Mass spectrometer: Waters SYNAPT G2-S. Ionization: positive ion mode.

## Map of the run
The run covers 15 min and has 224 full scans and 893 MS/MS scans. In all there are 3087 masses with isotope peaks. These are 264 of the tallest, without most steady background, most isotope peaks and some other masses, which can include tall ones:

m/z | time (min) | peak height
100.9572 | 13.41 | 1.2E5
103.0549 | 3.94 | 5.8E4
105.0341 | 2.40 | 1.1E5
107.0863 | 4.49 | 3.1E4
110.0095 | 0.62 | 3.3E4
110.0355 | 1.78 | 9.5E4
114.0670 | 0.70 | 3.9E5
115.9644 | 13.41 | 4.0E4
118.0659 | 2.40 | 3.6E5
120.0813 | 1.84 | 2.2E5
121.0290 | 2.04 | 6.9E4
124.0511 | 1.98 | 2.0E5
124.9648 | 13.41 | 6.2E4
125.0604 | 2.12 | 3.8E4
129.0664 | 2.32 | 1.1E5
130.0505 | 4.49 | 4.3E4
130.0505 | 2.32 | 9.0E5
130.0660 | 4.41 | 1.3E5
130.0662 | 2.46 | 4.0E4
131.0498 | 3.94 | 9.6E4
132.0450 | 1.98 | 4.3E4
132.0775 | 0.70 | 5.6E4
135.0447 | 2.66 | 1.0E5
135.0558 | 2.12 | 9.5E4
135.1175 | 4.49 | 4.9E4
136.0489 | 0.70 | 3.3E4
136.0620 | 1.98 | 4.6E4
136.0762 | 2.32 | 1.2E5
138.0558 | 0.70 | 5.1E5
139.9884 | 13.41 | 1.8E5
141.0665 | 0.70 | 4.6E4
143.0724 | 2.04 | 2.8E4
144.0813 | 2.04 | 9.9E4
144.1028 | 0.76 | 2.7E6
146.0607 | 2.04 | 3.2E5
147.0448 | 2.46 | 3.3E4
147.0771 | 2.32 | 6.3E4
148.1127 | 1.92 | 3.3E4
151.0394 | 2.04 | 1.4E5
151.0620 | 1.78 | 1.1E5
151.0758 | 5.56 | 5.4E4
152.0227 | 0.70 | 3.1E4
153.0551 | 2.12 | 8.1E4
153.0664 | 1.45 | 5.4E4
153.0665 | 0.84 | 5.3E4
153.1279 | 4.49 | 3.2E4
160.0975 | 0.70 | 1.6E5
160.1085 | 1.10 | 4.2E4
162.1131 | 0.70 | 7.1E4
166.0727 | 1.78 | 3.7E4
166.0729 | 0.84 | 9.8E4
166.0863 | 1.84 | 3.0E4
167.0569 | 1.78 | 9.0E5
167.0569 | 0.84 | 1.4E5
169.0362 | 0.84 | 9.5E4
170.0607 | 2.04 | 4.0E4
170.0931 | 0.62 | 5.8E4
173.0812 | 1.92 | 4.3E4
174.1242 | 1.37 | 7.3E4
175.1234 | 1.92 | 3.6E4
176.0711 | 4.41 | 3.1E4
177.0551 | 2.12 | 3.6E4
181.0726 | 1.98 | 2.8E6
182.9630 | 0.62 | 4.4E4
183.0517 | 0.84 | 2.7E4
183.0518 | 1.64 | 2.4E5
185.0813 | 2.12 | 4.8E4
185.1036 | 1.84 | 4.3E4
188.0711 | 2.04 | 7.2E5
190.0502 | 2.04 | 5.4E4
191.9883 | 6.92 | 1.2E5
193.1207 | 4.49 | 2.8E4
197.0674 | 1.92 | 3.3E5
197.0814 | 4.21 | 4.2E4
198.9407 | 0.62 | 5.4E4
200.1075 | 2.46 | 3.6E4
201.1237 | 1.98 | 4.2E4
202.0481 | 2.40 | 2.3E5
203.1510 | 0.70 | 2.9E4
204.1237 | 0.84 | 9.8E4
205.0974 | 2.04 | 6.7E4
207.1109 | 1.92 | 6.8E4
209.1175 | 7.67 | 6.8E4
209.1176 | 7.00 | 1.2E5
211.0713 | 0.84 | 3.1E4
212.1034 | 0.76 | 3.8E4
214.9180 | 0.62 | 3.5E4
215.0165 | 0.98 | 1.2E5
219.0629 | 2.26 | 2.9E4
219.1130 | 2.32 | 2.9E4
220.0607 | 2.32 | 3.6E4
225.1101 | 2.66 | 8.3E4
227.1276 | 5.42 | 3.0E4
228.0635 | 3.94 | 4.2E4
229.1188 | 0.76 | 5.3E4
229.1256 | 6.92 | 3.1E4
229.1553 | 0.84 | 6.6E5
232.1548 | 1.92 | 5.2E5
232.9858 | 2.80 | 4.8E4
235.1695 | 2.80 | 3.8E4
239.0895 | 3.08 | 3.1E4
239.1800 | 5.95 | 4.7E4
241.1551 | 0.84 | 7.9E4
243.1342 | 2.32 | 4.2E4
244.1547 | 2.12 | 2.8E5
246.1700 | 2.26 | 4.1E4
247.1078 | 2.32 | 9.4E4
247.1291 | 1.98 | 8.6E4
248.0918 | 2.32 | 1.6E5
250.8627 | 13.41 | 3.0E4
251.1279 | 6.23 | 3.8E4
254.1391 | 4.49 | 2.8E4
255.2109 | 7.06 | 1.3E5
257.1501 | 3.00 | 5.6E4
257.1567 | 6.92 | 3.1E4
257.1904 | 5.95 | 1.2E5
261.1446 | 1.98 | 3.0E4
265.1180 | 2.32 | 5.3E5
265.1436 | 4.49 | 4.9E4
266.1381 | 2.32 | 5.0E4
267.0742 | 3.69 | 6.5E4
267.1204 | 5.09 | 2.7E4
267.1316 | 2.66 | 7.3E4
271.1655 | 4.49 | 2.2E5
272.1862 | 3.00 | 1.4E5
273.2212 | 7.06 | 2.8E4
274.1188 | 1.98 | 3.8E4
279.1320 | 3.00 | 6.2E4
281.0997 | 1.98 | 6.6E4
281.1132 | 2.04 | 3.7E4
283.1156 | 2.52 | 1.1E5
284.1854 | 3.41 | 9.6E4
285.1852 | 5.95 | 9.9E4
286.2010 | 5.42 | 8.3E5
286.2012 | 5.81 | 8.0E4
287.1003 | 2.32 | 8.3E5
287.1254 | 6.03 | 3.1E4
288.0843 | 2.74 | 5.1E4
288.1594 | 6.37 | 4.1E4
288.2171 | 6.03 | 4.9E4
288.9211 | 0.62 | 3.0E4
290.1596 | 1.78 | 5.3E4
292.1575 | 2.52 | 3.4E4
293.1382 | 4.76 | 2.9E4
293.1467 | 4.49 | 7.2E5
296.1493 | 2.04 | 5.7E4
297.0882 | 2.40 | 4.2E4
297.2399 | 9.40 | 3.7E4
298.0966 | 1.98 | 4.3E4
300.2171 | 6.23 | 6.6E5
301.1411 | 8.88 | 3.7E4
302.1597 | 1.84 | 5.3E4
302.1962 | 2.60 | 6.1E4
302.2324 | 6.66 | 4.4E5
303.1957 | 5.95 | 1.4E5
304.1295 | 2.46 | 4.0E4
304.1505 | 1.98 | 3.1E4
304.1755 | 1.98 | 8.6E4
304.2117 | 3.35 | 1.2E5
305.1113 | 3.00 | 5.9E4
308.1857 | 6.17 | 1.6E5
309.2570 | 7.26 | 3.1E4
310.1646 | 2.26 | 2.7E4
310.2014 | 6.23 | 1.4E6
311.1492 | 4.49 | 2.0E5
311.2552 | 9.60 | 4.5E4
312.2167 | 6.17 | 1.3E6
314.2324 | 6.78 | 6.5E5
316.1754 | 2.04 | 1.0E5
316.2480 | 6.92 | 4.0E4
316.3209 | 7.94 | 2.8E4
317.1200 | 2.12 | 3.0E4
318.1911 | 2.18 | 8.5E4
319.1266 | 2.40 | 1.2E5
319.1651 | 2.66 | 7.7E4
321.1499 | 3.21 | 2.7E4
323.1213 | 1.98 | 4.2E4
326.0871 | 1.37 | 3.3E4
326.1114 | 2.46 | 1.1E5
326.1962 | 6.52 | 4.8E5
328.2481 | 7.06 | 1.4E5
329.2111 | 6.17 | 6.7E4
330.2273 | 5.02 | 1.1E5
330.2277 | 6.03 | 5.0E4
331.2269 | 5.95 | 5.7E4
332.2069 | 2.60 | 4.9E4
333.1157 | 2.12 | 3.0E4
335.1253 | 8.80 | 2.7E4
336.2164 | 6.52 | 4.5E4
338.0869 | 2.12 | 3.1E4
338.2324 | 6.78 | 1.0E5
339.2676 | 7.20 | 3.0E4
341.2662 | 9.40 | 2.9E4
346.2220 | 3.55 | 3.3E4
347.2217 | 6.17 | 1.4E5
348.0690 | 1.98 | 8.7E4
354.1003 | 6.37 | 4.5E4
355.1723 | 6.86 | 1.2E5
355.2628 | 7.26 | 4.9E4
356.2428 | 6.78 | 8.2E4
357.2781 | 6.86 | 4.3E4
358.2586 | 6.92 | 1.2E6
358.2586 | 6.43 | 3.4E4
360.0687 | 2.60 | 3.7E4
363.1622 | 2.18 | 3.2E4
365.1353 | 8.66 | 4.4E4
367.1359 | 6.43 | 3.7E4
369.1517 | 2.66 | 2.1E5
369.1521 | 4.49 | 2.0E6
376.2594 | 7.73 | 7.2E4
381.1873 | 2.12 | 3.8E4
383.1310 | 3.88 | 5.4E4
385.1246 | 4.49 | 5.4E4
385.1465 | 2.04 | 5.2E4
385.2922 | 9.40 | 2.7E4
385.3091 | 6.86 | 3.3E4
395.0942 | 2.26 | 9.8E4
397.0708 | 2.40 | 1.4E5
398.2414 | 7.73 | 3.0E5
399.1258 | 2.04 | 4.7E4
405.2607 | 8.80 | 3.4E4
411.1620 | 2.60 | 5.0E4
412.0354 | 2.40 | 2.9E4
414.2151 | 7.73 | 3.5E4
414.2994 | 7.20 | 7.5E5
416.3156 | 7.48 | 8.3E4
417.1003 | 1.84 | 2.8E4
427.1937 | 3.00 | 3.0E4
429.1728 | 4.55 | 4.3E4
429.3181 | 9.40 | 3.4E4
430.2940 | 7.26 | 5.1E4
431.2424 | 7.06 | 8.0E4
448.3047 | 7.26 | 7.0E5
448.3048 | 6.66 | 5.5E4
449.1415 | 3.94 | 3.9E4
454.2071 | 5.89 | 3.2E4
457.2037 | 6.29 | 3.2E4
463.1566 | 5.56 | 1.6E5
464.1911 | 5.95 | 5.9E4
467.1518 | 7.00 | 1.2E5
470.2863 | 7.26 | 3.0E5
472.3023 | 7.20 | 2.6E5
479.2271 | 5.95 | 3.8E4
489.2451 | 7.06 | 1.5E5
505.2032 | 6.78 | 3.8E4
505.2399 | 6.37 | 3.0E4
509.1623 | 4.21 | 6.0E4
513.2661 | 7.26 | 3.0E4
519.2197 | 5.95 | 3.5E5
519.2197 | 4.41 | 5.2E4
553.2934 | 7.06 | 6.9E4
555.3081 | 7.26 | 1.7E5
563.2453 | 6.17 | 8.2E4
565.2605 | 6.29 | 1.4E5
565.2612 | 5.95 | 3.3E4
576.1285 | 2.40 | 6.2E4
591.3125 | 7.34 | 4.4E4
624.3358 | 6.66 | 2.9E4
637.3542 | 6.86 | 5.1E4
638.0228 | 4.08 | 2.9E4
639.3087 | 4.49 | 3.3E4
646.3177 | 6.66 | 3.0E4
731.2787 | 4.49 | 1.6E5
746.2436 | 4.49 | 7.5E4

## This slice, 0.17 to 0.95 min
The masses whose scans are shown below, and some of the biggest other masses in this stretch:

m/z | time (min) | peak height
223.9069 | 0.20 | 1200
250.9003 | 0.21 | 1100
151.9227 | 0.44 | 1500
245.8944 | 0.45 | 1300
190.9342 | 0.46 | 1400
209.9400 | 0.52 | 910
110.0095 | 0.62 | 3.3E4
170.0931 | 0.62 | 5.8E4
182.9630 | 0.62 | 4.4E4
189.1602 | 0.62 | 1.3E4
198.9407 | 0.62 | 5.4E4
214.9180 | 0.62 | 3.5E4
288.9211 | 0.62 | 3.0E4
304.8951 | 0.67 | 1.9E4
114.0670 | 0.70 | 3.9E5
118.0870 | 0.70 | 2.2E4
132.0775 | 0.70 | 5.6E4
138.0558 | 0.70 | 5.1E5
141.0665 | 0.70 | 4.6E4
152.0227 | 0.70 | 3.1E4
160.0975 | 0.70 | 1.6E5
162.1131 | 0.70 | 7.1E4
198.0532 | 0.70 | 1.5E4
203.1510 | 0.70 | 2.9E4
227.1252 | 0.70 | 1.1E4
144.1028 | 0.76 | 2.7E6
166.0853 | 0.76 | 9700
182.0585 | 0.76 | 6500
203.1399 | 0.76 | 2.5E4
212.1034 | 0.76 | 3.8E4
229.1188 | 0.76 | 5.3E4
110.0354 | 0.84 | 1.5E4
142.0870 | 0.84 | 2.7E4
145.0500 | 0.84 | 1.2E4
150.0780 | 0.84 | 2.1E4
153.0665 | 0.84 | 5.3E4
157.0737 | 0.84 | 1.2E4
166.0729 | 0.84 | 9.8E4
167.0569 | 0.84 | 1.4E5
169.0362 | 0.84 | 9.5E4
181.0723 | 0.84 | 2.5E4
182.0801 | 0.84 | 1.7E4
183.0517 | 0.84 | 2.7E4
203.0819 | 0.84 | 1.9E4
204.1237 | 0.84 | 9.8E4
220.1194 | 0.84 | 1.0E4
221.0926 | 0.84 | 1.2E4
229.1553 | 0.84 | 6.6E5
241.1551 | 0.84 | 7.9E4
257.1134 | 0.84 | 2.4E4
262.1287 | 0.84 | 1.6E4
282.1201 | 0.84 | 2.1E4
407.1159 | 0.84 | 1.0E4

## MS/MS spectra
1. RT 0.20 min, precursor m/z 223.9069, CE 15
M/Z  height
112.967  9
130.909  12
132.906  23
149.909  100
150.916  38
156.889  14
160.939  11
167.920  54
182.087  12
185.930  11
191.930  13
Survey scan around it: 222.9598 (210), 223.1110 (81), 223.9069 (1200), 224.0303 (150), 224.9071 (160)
Likely inorganic or metal-containing ion. Estimated probability 0.80.

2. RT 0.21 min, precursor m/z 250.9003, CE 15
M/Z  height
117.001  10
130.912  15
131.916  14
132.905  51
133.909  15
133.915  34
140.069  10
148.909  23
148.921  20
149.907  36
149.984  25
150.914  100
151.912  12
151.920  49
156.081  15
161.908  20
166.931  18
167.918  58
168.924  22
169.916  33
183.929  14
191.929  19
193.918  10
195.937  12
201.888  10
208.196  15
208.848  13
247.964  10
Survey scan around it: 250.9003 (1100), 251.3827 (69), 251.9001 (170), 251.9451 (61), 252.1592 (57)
Likely inorganic or metal-containing ion. A better scan would help confirm this. Estimated probability 0.78.

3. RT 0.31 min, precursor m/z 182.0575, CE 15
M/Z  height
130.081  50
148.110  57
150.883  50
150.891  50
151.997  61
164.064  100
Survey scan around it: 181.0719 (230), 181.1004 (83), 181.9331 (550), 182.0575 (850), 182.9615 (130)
Ion formula probably C7H13KNO2+. This ion alone may not settle the call. Some main peaks are unassigned, so the spectrum may be mixed. The spectrum may be mixed.

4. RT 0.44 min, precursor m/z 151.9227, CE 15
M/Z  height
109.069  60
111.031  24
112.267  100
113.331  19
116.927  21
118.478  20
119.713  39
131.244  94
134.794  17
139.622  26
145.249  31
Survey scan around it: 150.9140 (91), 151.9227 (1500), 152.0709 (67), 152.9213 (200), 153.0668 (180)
Likely inorganic or metal-containing ion. A better scan would help confirm this. Estimated probability 0.78.

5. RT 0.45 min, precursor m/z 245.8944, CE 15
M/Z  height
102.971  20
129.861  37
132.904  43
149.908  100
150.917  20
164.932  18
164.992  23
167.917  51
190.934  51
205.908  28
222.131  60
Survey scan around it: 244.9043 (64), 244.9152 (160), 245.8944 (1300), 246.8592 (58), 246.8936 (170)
Likely inorganic or metal-containing ion. A better scan would help confirm this. Estimated probability 0.78.

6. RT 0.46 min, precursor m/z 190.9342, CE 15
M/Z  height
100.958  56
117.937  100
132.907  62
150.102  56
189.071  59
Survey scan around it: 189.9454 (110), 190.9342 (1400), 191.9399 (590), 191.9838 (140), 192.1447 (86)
Likely inorganic or metal-containing ion. A better scan would help confirm this. Estimated probability 0.78.

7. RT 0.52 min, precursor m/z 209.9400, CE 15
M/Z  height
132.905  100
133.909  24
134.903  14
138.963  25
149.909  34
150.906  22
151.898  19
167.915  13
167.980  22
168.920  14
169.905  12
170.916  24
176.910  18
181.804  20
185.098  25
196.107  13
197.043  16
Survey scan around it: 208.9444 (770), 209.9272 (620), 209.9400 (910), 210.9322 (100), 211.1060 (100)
Likely inorganic or metal-containing ion. A better scan would help confirm this. Estimated probability 0.78. The spectrum may be mixed.

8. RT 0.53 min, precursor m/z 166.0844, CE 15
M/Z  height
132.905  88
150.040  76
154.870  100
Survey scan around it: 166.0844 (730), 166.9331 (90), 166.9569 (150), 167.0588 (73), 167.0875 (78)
This mass peaks at the same time as that of scan 3, and together they fit one molecule, C7H13NO2, as [M+K]+ there and [M+Na]+ here. That would make the ion C7H13NNaO2+.

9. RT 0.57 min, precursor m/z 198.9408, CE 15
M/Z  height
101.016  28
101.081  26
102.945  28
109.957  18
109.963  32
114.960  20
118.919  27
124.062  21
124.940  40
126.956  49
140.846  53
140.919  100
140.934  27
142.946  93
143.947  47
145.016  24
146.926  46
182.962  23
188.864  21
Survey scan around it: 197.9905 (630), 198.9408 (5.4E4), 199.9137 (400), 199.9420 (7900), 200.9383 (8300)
Mass differences fit C2H2O3 to 124.940. No formula scored well. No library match.

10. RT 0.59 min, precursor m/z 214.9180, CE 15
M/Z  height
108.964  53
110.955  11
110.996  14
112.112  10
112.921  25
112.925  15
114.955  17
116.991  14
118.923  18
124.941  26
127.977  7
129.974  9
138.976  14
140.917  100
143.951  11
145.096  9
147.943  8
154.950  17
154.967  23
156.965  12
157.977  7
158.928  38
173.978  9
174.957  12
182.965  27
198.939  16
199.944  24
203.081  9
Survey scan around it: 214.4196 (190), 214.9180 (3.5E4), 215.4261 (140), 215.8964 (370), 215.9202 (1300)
Likely inorganic or metal-containing ion. Estimated probability 0.80.

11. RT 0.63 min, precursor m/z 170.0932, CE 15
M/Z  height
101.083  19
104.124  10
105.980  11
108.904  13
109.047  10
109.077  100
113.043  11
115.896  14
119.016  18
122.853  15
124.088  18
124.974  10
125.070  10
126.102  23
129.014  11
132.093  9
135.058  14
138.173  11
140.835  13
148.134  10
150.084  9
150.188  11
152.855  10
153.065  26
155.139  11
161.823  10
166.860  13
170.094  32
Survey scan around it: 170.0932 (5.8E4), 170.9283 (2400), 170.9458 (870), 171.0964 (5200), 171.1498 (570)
Ion formula probably C7H12N3O2+. Estimated probability 0.87.
Chance of each structure for C7H11N3O2 [M+H]+:
- Ipronidazole, CC(C)c1ncc([N+](=O)[O-])n1C, p=0.25
- 1-Methyl-L-histidine, Cn1cnc(CC(N)C(=O)O)c1, p=0.05
- 3-methylhistidine, Cn1cncc1CC(N)C(=O)O, p=0.03
- not listed, p=0.67
Peaks:
- m/z 109.077 C6H9N2+
- m/z 124.088 C6H10N3+
- m/z 125.070 C6H9N2O+
- m/z 126.102 C6H12N3+
- m/z 153.065 C7H9N2O2+
- m/z 170.094 C7H12N3O2+ precursor

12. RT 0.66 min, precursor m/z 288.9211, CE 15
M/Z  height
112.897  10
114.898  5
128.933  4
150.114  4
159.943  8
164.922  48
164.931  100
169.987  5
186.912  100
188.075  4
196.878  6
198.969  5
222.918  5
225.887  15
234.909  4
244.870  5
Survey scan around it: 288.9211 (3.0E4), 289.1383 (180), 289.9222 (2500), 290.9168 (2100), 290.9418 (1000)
Likely inorganic or metal-containing ion. Estimated probability 0.80.

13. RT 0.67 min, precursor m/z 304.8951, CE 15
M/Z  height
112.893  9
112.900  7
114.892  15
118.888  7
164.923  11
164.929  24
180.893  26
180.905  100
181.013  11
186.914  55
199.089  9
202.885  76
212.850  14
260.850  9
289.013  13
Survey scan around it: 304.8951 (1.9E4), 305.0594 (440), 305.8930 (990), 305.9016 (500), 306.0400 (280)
Likely inorganic or metal-containing ion. Estimated probability 0.80.

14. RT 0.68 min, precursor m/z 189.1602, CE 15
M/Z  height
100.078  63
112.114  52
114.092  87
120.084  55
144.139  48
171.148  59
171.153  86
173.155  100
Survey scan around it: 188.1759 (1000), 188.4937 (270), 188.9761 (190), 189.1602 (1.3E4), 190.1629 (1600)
Ion formula probably C9H21N2O2+.

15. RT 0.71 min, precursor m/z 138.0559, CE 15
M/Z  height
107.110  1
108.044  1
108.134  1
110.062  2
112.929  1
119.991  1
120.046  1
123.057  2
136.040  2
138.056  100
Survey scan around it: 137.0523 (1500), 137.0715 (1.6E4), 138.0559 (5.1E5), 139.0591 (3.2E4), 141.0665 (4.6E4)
Ion formula C7H8NO2+; adduct and structure open. A better scan would help confirm this.

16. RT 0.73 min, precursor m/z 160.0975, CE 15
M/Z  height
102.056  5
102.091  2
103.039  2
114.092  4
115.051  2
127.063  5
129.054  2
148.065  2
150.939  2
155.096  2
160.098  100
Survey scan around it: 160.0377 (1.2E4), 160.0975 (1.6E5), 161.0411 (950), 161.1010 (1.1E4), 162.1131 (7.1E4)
Ion formula probably C7H14NO3+. Estimated probability 0.82.
Chance of each structure for C7H13NO3 [M+H]+:
- 2-(dimethylamino)-4-oxopentanoic acid, CC(=O)CC(C(=O)O)N(C)C, p=0.20
- not listed, p=0.80
Peaks:
- m/z 102.056 C4H8NO2+
- m/z 102.091 C5H12NO+
- m/z 103.039 C4H7O3+
- m/z 114.092 C6H12NO+
- m/z 129.054 C6H9O3+
- m/z 160.098 C7H14NO3+ precursor

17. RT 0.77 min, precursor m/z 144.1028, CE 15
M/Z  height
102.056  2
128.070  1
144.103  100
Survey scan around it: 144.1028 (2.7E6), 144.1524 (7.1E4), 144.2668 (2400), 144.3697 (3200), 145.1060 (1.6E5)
This mass peaks at the same time as that of scan 3, and together they fit one molecule, C7H13NO2, as [M+K]+ there and [M+H]+ here. The ion is then C7H14NO2+.
Peaks:
- m/z 102.056 C4H8NO2+
- m/z 128.070 C6H10NO2+
- m/z 144.103 C7H14NO2+ precursor

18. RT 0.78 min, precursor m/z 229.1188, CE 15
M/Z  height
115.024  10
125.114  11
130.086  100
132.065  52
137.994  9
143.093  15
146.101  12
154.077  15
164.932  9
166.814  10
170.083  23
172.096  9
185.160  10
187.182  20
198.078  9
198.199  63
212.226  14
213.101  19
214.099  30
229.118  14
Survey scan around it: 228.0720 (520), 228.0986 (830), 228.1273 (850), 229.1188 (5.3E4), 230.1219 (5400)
Ion C10H17N2O4+, likely [M+H]+ of C10H16N2O4; structure open. A better scan would help confirm this. Estimated probability 0.79.
Peaks:
- m/z 130.086 C6H12NO2+
- m/z 132.065 C5H10NO3+
- m/z 170.083 C8H12NO3+
- m/z 172.096 C8H14NO3+
- m/z 229.118 C10H17N2O4+ precursor

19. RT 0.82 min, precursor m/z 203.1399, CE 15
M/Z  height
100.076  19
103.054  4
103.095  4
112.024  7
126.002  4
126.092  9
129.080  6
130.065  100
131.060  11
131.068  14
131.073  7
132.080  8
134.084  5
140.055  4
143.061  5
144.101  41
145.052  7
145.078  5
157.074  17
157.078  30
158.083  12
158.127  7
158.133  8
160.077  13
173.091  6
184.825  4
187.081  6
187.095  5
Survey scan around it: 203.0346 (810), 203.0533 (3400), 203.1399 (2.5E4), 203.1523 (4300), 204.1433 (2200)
Ion formula probably C9H19N2O3+. A better scan would help confirm this. Some main peaks are unassigned, so the spectrum may be mixed.

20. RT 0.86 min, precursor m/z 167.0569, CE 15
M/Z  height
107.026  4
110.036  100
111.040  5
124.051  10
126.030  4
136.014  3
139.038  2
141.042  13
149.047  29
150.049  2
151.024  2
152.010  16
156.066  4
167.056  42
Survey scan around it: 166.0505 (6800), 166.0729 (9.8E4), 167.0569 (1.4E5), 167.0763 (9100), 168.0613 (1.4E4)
[M+H]+ of C6H6N4O2; best candidate, uncertain: 1-Methylxanthine, Cn1c(=O)[nH]c2nc[nH]c2c1=O. Estimated probability 0.64.
Chance of each structure for C6H6N4O2 [M+H]+:
- 1-Methylxanthine, Cn1c(=O)[nH]c2nc[nH]c2c1=O, p=0.64
- 3-imino-5-methylpyrrolo[3,4-c]pyrazole-4,6-diol, Cn1c(O)c2c(c1O)C(=N)N=N2, p=0.05
- not listed, p=0.31
Peaks:
- m/z 110.036 C4H4N3O+
- m/z 124.051 C5H6N3O+
- m/z 126.030 C4H4N3O2+
- m/z 141.042 C4H5N4O2+
- m/z 149.047 C6H5N4O+
- m/z 167.056 C6H7N4O2+ precursor

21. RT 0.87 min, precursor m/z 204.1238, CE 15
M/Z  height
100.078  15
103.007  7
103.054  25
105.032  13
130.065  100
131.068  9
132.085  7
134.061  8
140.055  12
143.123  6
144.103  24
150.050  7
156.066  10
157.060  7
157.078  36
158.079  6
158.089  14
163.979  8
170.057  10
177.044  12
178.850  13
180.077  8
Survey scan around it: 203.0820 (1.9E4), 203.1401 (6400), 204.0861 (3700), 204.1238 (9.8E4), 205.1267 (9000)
Ion formula probably C9H18NO4+. A better scan would help confirm this.

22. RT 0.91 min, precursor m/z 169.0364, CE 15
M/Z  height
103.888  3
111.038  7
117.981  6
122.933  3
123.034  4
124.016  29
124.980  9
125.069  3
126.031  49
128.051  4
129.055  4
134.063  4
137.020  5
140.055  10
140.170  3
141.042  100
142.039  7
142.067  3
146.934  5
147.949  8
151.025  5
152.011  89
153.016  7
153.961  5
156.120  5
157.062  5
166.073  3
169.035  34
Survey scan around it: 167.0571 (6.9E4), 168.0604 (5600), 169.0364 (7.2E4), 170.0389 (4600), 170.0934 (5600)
[M+H]+ of C5H4N4O3; best candidate, uncertain: Uric acid, O=c1[nH]c(=O)c2[nH]c(O)nc2[nH]1. A better scan would help confirm this. Estimated probability 0.57.
Chance of each structure for C5H4N4O3 [M+H]+:
- Uric acid, O=c1[nH]c(=O)c2[nH]c(O)nc2[nH]1, p=0.57
- not listed, p=0.43
Peaks:
- m/z 126.031 C4H4N3O2+
- m/z 141.042 C4H5N4O2+
- m/z 151.025 C5H3N4O2+
- m/z 169.035 C5H5N4O3+ precursor

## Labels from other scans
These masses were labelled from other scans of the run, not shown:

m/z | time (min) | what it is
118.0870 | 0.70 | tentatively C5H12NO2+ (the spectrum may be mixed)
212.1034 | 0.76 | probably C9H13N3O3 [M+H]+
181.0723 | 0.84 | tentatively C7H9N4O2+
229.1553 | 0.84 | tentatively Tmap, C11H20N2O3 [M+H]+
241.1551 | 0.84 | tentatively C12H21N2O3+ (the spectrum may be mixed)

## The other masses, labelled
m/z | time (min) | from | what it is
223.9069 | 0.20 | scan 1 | probably an inorganic or metal-containing ion
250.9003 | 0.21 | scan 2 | probably an inorganic or metal-containing ion
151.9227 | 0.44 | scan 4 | probably an inorganic or metal-containing ion
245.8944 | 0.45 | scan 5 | probably an inorganic or metal-containing ion
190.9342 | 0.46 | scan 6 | probably an inorganic or metal-containing ion
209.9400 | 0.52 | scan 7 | probably an inorganic or metal-containing ion
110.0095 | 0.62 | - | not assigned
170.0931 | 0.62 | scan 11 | tentatively C7H12N3O2+
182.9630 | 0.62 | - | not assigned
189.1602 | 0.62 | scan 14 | tentatively C9H21N2O2+
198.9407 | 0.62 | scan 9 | not assigned
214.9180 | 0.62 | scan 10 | probably an inorganic or metal-containing ion
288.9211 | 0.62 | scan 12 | probably an inorganic or metal-containing ion
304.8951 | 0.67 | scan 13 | probably an inorganic or metal-containing ion
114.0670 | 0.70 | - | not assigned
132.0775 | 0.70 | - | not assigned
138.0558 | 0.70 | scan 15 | probably C7H8NO2+
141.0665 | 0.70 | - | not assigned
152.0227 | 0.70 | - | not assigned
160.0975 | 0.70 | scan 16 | tentatively C7H14NO3+
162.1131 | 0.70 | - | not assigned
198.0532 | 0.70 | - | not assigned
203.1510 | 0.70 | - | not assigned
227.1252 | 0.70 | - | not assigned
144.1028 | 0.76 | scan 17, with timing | probably [M+H]+ of the molecule that gives 166.0853 (tentatively C7H13NO2)
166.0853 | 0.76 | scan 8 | tentatively C7H13NNaO2+ (the spectrum may be mixed), which with 144.1028 and 182.0585 fits [M+Na]+ of C7H13NO2
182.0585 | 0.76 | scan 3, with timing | probably [M+K]+ of the molecule that gives 166.0853 (tentatively C7H13NO2)
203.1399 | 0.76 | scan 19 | tentatively C9H19N2O3+ (the spectrum may be mixed)
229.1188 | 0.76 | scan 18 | probably C10H16N2O4 [M+H]+
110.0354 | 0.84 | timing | probably an in-source fragment of the molecule that gives 167.0569 (tentatively 1-Methylxanthine)
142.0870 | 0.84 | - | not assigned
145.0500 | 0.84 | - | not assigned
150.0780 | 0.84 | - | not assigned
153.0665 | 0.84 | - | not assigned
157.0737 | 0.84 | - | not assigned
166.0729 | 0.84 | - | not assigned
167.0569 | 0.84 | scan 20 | tentatively 1-Methylxanthine, C6H6N4O2 [M+H]+
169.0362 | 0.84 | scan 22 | tentatively Uric acid, C5H4N4O3 [M+H]+
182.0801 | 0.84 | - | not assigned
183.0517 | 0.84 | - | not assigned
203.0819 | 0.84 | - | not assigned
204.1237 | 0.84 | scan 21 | tentatively C9H18NO4+
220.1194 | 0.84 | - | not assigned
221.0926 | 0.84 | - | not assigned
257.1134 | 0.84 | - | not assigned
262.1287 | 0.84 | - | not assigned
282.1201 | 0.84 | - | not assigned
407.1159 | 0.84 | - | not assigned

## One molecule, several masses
- At 0.76 min, 3 masses probably come from one molecule, C7H13NO2: 166.0853 [M+Na]+, 144.1028 [M+H]+ and 182.0585 [M+K]+.
- At 0.84 min, 2 masses probably come from one molecule, tentatively 1-Methylxanthine (C6H6N4O2): 167.0569 [M+H]+ and 110.0354 fragment.